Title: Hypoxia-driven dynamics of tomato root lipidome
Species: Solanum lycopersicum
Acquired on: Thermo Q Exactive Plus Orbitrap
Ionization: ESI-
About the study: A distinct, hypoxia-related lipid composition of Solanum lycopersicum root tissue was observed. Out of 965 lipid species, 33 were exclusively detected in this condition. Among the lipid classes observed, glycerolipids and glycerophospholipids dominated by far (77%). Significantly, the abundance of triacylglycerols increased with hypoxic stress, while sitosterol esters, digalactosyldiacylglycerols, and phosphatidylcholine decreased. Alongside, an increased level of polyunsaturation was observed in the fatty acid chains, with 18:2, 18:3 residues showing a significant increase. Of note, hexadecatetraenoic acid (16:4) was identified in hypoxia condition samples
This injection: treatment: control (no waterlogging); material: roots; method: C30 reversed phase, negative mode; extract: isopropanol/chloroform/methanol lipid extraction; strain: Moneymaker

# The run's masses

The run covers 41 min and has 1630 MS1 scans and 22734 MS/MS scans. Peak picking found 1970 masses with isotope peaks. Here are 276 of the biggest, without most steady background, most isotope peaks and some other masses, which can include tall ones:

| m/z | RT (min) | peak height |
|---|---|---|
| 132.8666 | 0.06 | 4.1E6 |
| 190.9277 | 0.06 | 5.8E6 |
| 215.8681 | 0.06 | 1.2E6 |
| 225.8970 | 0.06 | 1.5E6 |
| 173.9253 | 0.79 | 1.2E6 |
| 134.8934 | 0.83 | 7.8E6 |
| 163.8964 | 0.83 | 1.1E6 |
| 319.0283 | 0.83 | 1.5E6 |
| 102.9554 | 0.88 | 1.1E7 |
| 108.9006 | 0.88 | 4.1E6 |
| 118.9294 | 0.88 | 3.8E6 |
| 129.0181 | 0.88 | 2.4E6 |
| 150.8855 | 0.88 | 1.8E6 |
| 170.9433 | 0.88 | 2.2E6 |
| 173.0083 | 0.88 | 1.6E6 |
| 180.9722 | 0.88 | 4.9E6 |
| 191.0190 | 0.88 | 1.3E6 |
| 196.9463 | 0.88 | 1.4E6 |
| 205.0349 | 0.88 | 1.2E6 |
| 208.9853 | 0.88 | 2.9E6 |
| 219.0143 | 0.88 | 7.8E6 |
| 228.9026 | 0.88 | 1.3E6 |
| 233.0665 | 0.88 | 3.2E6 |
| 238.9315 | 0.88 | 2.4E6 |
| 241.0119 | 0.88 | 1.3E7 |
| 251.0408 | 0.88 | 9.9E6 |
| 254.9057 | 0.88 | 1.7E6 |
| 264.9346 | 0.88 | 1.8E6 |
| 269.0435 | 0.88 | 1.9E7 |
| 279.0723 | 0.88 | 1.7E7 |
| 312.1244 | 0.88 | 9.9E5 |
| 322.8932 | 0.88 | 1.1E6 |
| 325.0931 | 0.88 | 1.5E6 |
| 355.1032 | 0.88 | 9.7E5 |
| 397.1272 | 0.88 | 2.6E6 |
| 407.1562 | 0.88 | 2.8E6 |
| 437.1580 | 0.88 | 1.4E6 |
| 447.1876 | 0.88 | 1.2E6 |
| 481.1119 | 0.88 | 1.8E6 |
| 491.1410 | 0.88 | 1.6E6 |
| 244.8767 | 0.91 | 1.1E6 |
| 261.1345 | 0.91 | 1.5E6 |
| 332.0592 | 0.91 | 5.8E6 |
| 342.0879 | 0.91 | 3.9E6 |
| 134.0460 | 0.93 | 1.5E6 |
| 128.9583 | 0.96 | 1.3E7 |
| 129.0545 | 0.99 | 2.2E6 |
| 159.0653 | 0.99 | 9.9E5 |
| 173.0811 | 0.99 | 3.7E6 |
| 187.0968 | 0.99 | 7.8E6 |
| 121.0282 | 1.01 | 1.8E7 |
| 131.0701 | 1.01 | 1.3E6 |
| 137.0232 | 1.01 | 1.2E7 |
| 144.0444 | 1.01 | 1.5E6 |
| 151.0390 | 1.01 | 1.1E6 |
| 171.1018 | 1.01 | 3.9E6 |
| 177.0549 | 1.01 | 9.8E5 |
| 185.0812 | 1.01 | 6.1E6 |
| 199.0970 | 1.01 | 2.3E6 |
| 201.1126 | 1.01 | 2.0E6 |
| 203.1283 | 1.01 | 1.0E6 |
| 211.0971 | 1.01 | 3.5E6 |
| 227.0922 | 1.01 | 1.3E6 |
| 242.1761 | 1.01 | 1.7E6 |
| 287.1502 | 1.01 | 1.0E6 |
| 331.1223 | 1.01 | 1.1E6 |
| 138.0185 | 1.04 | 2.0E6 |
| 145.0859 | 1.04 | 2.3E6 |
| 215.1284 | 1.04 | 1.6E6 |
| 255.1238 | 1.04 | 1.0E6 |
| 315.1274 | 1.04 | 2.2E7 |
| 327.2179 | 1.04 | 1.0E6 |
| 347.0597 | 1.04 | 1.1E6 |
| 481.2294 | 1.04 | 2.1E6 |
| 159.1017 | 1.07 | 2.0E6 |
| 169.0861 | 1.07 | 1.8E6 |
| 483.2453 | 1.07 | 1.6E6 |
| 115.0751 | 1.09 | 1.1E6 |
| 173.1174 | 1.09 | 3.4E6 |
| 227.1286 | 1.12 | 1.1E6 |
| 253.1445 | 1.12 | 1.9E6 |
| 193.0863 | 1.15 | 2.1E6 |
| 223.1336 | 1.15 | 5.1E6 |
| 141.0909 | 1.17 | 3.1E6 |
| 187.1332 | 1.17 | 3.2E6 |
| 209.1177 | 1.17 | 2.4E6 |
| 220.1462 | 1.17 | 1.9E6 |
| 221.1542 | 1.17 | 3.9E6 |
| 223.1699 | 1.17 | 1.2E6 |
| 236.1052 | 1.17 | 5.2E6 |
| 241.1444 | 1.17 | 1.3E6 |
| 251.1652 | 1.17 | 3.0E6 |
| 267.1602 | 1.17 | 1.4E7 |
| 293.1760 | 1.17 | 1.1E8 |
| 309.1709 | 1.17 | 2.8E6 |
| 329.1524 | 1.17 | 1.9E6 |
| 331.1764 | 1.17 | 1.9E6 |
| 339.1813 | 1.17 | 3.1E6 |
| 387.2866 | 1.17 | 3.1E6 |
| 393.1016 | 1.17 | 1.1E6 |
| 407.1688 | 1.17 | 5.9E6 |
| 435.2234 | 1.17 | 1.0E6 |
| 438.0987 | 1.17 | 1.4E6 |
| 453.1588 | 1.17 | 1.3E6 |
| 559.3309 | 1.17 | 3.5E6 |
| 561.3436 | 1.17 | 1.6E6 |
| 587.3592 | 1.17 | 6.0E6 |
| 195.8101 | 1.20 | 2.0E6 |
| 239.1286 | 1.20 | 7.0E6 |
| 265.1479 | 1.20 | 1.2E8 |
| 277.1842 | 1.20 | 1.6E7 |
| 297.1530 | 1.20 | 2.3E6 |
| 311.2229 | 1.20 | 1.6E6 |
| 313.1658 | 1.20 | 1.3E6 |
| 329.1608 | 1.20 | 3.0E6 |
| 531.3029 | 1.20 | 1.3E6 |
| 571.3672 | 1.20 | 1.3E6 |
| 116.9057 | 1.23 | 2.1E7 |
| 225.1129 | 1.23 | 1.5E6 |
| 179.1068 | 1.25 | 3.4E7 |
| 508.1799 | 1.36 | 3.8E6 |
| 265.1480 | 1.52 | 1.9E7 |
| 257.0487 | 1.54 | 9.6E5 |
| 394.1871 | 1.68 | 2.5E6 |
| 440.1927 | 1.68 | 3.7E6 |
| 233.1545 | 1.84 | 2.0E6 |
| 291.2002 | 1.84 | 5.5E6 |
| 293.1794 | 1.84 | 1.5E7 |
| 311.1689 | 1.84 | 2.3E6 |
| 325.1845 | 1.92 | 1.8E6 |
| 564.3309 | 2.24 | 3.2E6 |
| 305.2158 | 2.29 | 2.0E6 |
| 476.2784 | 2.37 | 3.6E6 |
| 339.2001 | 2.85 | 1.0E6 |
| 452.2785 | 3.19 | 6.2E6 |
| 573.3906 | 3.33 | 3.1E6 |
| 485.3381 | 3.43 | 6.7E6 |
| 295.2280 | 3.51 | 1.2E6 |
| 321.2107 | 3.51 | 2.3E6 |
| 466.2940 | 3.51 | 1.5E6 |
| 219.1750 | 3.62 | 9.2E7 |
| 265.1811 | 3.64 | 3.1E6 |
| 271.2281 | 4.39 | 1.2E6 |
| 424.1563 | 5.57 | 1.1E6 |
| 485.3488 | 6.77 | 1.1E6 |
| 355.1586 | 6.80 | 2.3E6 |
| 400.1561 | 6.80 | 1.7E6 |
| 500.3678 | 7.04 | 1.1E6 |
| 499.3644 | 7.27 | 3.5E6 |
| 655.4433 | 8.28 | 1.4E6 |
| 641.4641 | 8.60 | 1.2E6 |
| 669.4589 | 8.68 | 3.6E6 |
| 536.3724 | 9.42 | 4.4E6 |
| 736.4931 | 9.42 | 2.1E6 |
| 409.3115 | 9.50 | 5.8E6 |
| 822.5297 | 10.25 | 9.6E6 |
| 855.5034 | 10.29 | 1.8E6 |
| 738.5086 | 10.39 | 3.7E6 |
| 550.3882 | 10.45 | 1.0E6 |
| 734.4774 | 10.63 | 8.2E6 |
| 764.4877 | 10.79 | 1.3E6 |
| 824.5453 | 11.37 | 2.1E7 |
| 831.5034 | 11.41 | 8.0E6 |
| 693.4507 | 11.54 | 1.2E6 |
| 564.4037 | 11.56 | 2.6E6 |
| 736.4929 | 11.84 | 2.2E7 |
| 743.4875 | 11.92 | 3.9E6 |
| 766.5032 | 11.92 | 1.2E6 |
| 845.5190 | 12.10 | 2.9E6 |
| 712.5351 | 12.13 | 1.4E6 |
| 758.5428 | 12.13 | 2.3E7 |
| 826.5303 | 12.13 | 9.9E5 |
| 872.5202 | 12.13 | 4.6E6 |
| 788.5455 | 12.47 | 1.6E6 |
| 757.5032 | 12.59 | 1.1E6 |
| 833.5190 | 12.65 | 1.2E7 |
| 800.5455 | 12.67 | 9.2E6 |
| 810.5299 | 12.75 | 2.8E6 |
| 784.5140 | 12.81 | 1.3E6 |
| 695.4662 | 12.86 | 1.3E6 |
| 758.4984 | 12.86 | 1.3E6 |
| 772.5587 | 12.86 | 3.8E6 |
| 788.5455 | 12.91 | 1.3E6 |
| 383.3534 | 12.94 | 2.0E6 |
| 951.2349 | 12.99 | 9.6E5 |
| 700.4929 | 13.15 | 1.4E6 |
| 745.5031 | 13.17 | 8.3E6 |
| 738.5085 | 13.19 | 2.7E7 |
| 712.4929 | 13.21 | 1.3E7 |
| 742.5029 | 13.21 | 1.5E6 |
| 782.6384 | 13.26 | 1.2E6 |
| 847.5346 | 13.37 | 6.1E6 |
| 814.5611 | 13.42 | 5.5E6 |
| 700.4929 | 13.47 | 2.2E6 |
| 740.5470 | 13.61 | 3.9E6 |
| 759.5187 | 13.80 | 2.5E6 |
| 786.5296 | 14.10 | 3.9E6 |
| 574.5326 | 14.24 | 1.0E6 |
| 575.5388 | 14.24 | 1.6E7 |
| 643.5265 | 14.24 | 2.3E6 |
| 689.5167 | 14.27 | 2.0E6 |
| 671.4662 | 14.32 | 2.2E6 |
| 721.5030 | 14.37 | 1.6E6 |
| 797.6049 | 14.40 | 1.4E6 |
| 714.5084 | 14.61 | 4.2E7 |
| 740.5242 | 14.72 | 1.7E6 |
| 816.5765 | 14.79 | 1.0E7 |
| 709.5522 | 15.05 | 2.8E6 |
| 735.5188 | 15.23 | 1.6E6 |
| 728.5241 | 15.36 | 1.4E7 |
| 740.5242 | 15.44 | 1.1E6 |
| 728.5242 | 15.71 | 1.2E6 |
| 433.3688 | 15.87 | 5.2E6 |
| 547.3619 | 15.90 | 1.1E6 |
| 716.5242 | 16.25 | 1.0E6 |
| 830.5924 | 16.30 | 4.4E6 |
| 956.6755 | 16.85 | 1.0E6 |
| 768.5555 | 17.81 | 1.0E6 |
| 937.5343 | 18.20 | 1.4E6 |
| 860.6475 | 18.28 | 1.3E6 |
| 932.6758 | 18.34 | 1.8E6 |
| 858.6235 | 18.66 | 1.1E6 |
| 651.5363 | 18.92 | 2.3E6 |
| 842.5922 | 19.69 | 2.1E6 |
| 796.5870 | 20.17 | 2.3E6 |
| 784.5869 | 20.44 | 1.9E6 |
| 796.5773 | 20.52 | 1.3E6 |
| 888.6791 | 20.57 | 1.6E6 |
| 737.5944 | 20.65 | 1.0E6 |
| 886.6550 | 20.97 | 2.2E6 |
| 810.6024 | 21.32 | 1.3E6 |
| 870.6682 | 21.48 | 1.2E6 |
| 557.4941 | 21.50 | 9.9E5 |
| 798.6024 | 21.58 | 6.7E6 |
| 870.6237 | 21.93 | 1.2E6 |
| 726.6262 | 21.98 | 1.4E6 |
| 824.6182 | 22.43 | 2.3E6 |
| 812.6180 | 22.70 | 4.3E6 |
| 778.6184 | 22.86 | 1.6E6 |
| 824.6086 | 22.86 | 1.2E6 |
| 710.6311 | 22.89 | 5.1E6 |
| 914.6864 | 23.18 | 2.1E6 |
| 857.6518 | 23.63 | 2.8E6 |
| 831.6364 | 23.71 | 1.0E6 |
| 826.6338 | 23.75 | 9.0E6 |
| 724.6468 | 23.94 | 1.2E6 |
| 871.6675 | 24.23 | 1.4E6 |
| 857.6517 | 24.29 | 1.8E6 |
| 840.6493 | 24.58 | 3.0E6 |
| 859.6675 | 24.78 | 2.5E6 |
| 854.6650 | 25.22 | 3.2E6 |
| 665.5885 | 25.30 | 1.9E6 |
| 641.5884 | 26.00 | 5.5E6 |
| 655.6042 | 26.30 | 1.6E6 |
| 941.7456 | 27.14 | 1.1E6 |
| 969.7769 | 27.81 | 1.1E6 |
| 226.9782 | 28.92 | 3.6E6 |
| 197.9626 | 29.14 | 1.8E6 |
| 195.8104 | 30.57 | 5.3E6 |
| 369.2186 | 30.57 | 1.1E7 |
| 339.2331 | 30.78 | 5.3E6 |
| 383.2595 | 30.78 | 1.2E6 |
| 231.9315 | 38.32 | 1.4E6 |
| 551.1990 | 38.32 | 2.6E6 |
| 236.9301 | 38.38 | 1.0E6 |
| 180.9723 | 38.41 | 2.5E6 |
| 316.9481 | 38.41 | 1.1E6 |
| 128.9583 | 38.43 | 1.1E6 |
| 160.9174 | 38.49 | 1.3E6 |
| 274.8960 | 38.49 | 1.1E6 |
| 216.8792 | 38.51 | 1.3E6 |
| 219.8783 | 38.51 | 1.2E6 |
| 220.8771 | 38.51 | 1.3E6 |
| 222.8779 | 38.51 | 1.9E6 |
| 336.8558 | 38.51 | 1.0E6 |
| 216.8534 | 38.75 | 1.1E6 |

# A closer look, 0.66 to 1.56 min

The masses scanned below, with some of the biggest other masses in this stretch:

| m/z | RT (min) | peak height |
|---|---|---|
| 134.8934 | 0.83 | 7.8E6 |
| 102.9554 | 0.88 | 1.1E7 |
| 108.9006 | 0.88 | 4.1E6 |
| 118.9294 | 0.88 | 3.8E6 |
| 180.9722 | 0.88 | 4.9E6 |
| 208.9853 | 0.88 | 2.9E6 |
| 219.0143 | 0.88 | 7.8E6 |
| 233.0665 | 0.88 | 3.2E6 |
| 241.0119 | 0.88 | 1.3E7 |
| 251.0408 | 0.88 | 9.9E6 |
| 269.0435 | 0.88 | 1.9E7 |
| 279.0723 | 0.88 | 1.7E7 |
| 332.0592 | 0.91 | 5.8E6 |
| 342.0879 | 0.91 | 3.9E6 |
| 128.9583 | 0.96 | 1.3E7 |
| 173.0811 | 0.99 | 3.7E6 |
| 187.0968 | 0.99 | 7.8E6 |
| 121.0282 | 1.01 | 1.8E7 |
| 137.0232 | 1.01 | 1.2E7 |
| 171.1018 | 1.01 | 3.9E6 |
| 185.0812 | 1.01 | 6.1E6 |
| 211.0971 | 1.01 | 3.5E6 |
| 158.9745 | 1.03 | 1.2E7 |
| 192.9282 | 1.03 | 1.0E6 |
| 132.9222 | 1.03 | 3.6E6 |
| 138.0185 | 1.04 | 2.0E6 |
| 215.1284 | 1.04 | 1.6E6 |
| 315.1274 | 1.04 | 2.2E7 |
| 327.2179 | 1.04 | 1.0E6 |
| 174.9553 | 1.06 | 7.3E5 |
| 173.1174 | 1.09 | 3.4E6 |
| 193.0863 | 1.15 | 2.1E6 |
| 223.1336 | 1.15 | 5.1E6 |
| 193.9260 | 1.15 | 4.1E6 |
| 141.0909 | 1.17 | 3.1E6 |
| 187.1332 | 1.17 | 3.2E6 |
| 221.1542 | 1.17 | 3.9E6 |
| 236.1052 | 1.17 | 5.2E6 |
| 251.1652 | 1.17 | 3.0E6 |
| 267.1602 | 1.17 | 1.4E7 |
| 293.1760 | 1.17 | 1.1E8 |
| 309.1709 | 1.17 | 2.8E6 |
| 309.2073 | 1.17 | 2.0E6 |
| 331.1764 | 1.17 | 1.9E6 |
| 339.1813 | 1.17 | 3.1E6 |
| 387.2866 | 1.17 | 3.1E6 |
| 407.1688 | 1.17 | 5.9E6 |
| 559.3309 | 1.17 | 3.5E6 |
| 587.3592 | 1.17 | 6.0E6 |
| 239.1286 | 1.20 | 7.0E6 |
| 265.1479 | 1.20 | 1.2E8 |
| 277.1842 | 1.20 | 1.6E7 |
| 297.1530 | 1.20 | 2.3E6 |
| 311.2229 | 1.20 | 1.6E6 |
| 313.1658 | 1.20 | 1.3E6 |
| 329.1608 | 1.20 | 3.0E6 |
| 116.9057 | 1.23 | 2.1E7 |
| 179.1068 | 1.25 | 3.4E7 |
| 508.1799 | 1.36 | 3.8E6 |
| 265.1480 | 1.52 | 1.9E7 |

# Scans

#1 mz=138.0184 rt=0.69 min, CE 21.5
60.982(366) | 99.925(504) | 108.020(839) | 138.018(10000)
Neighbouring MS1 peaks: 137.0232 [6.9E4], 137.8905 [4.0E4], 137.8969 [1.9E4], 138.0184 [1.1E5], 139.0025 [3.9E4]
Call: Reads as inorganic or metal-containing ion. A better scan would help confirm this.

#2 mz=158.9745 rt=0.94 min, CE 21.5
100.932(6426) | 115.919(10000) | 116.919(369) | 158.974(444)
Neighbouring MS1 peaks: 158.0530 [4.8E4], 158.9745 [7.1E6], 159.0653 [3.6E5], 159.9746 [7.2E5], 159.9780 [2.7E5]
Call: Reads as inorganic or metal-containing ion.

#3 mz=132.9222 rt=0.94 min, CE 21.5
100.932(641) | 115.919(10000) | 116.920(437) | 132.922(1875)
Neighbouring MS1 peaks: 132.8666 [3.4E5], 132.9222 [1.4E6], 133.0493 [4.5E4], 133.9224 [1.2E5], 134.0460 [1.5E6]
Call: Reads as inorganic or metal-containing ion. A better scan would help confirm this.

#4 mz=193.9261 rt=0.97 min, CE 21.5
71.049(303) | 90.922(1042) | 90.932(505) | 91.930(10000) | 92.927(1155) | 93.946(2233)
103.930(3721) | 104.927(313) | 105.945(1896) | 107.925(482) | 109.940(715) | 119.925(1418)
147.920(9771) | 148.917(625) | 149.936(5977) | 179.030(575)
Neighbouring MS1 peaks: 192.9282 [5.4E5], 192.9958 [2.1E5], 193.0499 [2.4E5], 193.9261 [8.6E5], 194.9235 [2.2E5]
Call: Reads as inorganic or metal-containing ion.

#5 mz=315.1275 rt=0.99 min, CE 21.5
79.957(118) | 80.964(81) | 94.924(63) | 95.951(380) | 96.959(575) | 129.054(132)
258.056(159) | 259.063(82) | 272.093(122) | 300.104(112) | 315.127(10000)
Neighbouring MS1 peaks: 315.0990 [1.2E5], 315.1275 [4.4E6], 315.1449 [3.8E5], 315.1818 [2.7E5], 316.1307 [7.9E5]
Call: Ion formula probably C15H23O5S-. A better scan would help confirm this.

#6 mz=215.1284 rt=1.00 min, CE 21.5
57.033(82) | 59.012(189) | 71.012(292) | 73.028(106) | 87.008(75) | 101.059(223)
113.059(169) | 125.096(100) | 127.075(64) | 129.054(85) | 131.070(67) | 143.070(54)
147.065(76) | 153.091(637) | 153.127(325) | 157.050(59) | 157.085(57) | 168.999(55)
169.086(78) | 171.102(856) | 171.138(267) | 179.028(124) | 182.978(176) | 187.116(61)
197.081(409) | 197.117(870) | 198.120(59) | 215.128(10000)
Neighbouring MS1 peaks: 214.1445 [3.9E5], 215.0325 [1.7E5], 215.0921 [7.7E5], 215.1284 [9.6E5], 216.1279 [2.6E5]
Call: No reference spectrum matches. Formula: undetermined. Mass differences fit H2O to 197.117, CO2 to 171.138. The spectrum may be mixed.

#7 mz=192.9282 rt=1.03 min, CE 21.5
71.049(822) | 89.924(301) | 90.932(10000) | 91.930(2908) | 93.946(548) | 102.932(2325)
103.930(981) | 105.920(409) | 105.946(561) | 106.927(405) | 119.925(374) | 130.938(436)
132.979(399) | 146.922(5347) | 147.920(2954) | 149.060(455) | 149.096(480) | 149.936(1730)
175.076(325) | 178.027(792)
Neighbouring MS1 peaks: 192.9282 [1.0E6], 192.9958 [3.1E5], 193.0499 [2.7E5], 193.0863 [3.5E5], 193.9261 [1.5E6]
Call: Reads as inorganic or metal-containing ion. The spectrum may be mixed.

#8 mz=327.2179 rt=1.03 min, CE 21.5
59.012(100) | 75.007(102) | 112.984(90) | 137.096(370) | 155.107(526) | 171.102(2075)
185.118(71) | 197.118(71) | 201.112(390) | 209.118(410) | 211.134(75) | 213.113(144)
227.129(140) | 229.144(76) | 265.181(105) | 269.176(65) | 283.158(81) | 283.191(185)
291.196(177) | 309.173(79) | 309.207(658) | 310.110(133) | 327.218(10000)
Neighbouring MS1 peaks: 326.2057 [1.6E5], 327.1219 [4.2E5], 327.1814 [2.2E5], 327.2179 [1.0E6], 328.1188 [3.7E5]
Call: The ion is C18H31O5-.
Peaks:
- 171.102 C9H15O3-
- 201.112 C10H17O4-
- 209.118 C12H17O3-
- 213.113 C11H17O4-
- 227.129 C12H19O4-
- 265.181 C16H25O3- loss of C2H6O2
- 283.191 C16H27O4- loss of C2H4O
- 291.196 C18H27O3- loss of 2 H2O
- 309.207 C18H29O4- loss of H2O
- 327.218 C18H31O5- (precursor)

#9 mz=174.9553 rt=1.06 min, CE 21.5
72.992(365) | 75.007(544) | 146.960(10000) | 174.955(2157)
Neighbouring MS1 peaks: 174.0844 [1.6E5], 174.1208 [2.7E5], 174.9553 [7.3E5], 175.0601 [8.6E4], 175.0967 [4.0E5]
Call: Reads as inorganic or metal-containing ion.

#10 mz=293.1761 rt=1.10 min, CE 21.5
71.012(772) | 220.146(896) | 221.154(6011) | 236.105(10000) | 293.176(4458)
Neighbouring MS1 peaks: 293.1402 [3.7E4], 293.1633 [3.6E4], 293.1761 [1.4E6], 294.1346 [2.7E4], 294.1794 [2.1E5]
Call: Ion C17H25O4-, likely [M-H]- of C17H26O4; structure open.
Chance of each structure for C17H26O4 [M-H]-:
- CC(C)(C)C1=CC(O)(CCC(=O)O)C=C(C(C)(C)C)C1=O, p=37%
- CCOC(=O)C1=CC(O)(C(C)(C)C)C(=O)C(C(C)(C)C)=C1, p=4%
- (3,5-ditert-butyl-4-hydroxyphenyl) 3-hydroxypropanoate, CC(C)(C)c1cc(OC(=O)CCO)cc(C(C)(C)C)c1O, p=4%
- not listed, p=55%
Peaks:
- 221.154 C14H21O2- loss of C3H4O2
- 236.105 C13H16O4-•
- 293.176 C17H25O4- (precursor)

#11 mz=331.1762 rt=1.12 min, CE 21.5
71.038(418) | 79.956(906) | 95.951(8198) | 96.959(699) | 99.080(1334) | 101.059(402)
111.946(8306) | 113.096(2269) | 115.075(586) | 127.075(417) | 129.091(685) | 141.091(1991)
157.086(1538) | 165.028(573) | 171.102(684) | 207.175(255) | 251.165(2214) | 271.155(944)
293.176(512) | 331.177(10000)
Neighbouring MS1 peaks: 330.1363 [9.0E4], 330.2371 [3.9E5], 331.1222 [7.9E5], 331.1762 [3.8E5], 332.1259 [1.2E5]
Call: Ion formula probably C16H27O7-. Another ion of the same compound would help confirm this. The spectrum may be mixed.

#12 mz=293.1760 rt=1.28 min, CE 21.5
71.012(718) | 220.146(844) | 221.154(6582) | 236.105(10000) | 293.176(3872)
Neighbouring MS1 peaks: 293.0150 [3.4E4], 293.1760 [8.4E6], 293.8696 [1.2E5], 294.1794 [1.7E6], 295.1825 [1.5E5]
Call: The ion is C17H25O4-.
Peaks:
- 221.154 C14H21O2- loss of C3H4O2
- 236.105 C13H16O4-•
- 293.176 C17H25O4- (precursor)

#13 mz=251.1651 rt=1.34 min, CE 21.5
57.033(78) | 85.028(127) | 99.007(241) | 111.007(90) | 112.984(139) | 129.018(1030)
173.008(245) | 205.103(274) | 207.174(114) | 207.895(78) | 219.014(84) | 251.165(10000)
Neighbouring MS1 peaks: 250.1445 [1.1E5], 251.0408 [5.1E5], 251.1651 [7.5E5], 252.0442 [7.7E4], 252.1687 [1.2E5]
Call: Ion formula probably C15H23O3-.

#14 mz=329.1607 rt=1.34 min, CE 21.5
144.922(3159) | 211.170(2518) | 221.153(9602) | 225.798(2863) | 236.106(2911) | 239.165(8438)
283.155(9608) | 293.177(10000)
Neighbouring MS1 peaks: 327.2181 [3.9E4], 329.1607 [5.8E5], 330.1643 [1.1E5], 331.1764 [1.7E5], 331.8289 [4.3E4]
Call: The ion is C16H25O7-.

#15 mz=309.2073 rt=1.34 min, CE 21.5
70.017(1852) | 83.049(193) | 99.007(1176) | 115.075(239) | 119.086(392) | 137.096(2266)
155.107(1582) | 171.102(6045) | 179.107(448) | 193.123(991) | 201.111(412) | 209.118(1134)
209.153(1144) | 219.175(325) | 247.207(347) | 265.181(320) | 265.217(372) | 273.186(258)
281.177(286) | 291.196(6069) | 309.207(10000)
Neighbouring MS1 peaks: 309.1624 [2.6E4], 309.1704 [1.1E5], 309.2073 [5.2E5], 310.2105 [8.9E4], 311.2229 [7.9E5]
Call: The ion is C18H29O4-. A better scan would help confirm this.

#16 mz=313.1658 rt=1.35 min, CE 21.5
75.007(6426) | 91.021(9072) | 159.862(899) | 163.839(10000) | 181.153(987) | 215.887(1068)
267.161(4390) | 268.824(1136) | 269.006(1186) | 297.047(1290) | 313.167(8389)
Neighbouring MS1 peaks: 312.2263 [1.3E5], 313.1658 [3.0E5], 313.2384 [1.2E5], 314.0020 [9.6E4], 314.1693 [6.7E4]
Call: Ion formula probably C16H25O6-.

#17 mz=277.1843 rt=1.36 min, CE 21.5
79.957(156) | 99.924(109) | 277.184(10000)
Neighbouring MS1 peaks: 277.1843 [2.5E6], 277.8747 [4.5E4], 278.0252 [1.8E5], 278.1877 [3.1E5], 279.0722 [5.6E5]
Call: Ion formula probably C14H29O3S-. A better scan would help confirm this.
Chance of each structure for C14H30O3S [M-H]-:
- tetradecane-1-sulfonic acid, CCCCCCCCCCCCCCS(=O)(=O)O, p=22%
- not listed, p=78%

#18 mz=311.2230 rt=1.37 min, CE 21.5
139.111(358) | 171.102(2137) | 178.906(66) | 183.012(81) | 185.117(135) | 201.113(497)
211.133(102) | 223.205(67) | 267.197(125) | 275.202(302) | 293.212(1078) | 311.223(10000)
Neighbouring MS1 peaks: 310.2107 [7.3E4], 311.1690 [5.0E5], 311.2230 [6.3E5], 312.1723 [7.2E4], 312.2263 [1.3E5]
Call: The ion is C18H31O4-. A better scan would help confirm this.

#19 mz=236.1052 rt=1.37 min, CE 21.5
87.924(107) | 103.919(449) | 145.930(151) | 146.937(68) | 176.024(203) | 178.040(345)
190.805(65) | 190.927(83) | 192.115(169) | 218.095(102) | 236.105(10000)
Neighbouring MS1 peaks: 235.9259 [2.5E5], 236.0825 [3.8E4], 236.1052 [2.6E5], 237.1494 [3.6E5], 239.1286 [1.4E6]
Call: This mass peaks at the same time as that of scan 10, which has this ion among its fragments, so it may be a piece formed before the scan. Without that clue: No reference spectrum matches. Formula: undetermined. Mass differences fit CO2 to 192.115. The spectrum may be mixed.

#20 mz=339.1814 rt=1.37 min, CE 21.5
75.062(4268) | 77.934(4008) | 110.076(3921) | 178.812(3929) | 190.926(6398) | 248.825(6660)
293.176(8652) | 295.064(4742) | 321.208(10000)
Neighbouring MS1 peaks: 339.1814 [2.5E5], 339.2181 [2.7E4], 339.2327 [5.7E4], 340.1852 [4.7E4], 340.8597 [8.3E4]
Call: This mass peaks at the same time as that of scan 10, and together they fit one molecule, C17H26O4, as [M-H]- there and [M+HCOO]- here. So this ion is probably C18H27O6-.

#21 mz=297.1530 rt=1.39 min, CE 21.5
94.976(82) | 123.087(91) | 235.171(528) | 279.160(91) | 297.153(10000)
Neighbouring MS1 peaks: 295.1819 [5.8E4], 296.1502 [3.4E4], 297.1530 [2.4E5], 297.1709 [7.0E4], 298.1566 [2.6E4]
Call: Ion C16H25O3S-, likely [M-H]- of C16H26O3S; structure open. Likely class: Benzene and substituted derivatives. A better scan would help confirm this.
Peaks:
- 235.171 C15H23O2- loss of CH2OS
- 297.153 C16H25O3S- (precursor)

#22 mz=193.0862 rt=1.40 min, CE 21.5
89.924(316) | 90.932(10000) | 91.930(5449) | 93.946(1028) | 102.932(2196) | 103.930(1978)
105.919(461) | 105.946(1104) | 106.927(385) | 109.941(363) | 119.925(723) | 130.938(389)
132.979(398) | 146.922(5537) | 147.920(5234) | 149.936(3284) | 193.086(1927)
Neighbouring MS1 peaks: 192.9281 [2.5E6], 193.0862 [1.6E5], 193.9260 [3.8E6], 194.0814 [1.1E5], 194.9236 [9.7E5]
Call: Reads as inorganic or metal-containing ion. The spectrum may be mixed.

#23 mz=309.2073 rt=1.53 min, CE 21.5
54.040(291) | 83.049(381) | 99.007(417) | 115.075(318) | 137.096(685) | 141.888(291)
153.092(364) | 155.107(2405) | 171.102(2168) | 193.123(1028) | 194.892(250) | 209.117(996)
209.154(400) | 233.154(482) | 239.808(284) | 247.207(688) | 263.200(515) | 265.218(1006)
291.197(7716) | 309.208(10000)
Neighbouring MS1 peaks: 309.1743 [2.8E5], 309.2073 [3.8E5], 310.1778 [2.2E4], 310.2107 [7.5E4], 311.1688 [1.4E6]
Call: The ion is C18H29O4-. Likely class: Fatty Acyls.
Peaks:
- 137.096 C9H13O-
- 153.092 C9H13O2-
- 155.107 C9H15O2-
- 193.123 C12H17O2-
- 209.117 C12H17O3-
- 209.154 C13H21O2-
- 233.154 C15H21O2- loss of C3H8O2
- 247.207 C17H27O- loss of CH2O3
- 265.218 C17H29O2- loss of CO2
- 291.197 C18H27O3- loss of H2O
- 309.208 C18H29O4- (precursor)

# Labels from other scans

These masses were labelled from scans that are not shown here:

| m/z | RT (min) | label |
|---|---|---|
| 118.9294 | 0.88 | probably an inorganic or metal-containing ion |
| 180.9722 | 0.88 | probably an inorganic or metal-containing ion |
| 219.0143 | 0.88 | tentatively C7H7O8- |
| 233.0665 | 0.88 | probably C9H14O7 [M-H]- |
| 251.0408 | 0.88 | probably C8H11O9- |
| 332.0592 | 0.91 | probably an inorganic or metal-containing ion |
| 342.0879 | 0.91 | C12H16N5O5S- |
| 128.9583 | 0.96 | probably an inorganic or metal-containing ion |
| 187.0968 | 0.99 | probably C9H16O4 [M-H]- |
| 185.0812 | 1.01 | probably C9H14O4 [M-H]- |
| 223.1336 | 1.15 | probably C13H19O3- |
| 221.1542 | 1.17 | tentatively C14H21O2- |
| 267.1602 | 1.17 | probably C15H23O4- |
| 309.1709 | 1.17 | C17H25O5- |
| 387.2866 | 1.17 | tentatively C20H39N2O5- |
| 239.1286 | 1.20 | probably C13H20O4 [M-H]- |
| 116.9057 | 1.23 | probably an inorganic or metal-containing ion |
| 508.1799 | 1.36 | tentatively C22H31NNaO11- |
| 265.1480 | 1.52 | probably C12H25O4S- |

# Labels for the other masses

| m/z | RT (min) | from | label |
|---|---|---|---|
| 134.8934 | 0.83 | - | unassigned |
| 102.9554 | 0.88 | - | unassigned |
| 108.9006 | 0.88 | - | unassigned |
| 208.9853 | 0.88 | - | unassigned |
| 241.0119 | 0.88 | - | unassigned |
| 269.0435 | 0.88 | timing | probably [M+Cl]- of the molecule that gives 233.0665 (C9H14O7) |
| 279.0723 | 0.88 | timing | probably [M+HCOO]- of the molecule that gives 233.0665 (C9H14O7) |
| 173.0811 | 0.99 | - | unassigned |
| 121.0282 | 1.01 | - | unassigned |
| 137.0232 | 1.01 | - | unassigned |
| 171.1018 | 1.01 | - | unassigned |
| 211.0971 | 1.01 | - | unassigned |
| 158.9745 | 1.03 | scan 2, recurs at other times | probably an inorganic or metal-containing ion (perhaps background, or a peak's tail) |
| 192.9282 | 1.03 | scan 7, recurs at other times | probably an inorganic or metal-containing ion (perhaps background, or a peak's tail) |
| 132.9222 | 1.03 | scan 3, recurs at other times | probably an inorganic or metal-containing ion (perhaps background, or a peak's tail) |
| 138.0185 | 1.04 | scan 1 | probably an inorganic or metal-containing ion |
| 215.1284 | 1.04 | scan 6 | unassigned |
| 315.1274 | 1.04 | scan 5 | tentatively C15H23O5S- |
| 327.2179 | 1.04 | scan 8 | C18H31O5- |
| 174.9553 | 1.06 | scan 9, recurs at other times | probably an inorganic or metal-containing ion (perhaps background, or a peak's tail) |
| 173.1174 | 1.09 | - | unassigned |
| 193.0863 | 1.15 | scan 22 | probably an inorganic or metal-containing ion |
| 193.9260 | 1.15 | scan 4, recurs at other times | probably an inorganic or metal-containing ion (perhaps background, or a peak's tail) |
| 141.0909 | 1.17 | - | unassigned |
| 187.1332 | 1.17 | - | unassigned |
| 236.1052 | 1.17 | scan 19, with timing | probably an in-source fragment of the molecule that gives 329.1608 (C16H25O7-) |
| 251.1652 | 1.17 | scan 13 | tentatively C15H23O3- |
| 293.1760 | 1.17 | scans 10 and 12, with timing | probably [M-H]- of the molecule that gives 339.1813 (tentatively C17H26O4) |
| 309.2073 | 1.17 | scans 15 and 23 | probably C18H29O4- |
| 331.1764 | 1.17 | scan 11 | tentatively C16H27O7- (the spectrum may be mixed) |
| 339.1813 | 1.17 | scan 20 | tentatively C18H27O6-, which with 293.1760, 407.1688 and 587.3592 fits [M+HCOO]- of C17H26O4 |
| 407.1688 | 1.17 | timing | probably [M+HCOO+HCOONa]- of the molecule that gives 339.1813 (tentatively C17H26O4) |
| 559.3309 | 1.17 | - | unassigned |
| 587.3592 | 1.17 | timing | probably [2M-H]- of the molecule that gives 339.1813 (tentatively C17H26O4) |
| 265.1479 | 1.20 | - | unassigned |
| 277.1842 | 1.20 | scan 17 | tentatively C14H29O3S- |
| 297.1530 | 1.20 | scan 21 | probably C16H26O3S [M-H]- |
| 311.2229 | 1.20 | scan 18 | probably C18H31O4- |
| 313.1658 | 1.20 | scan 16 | tentatively C16H25O6- |
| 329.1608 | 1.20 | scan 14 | probably C16H25O7- |
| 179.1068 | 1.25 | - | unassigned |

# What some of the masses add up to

- At 0.88 min, 3 masses probably come from one molecule, C9H14O7: 233.0665 [M-H]-, 279.0723 [M+HCOO]- and 269.0435 [M+Cl]-.
- At 1.17 min, 4 masses probably come from one molecule, C17H26O4: 339.1813 [M+HCOO]-, 293.1760 [M-H]-, 407.1688 [M+HCOO+HCOONa]- and 587.3592 [2M-H]-.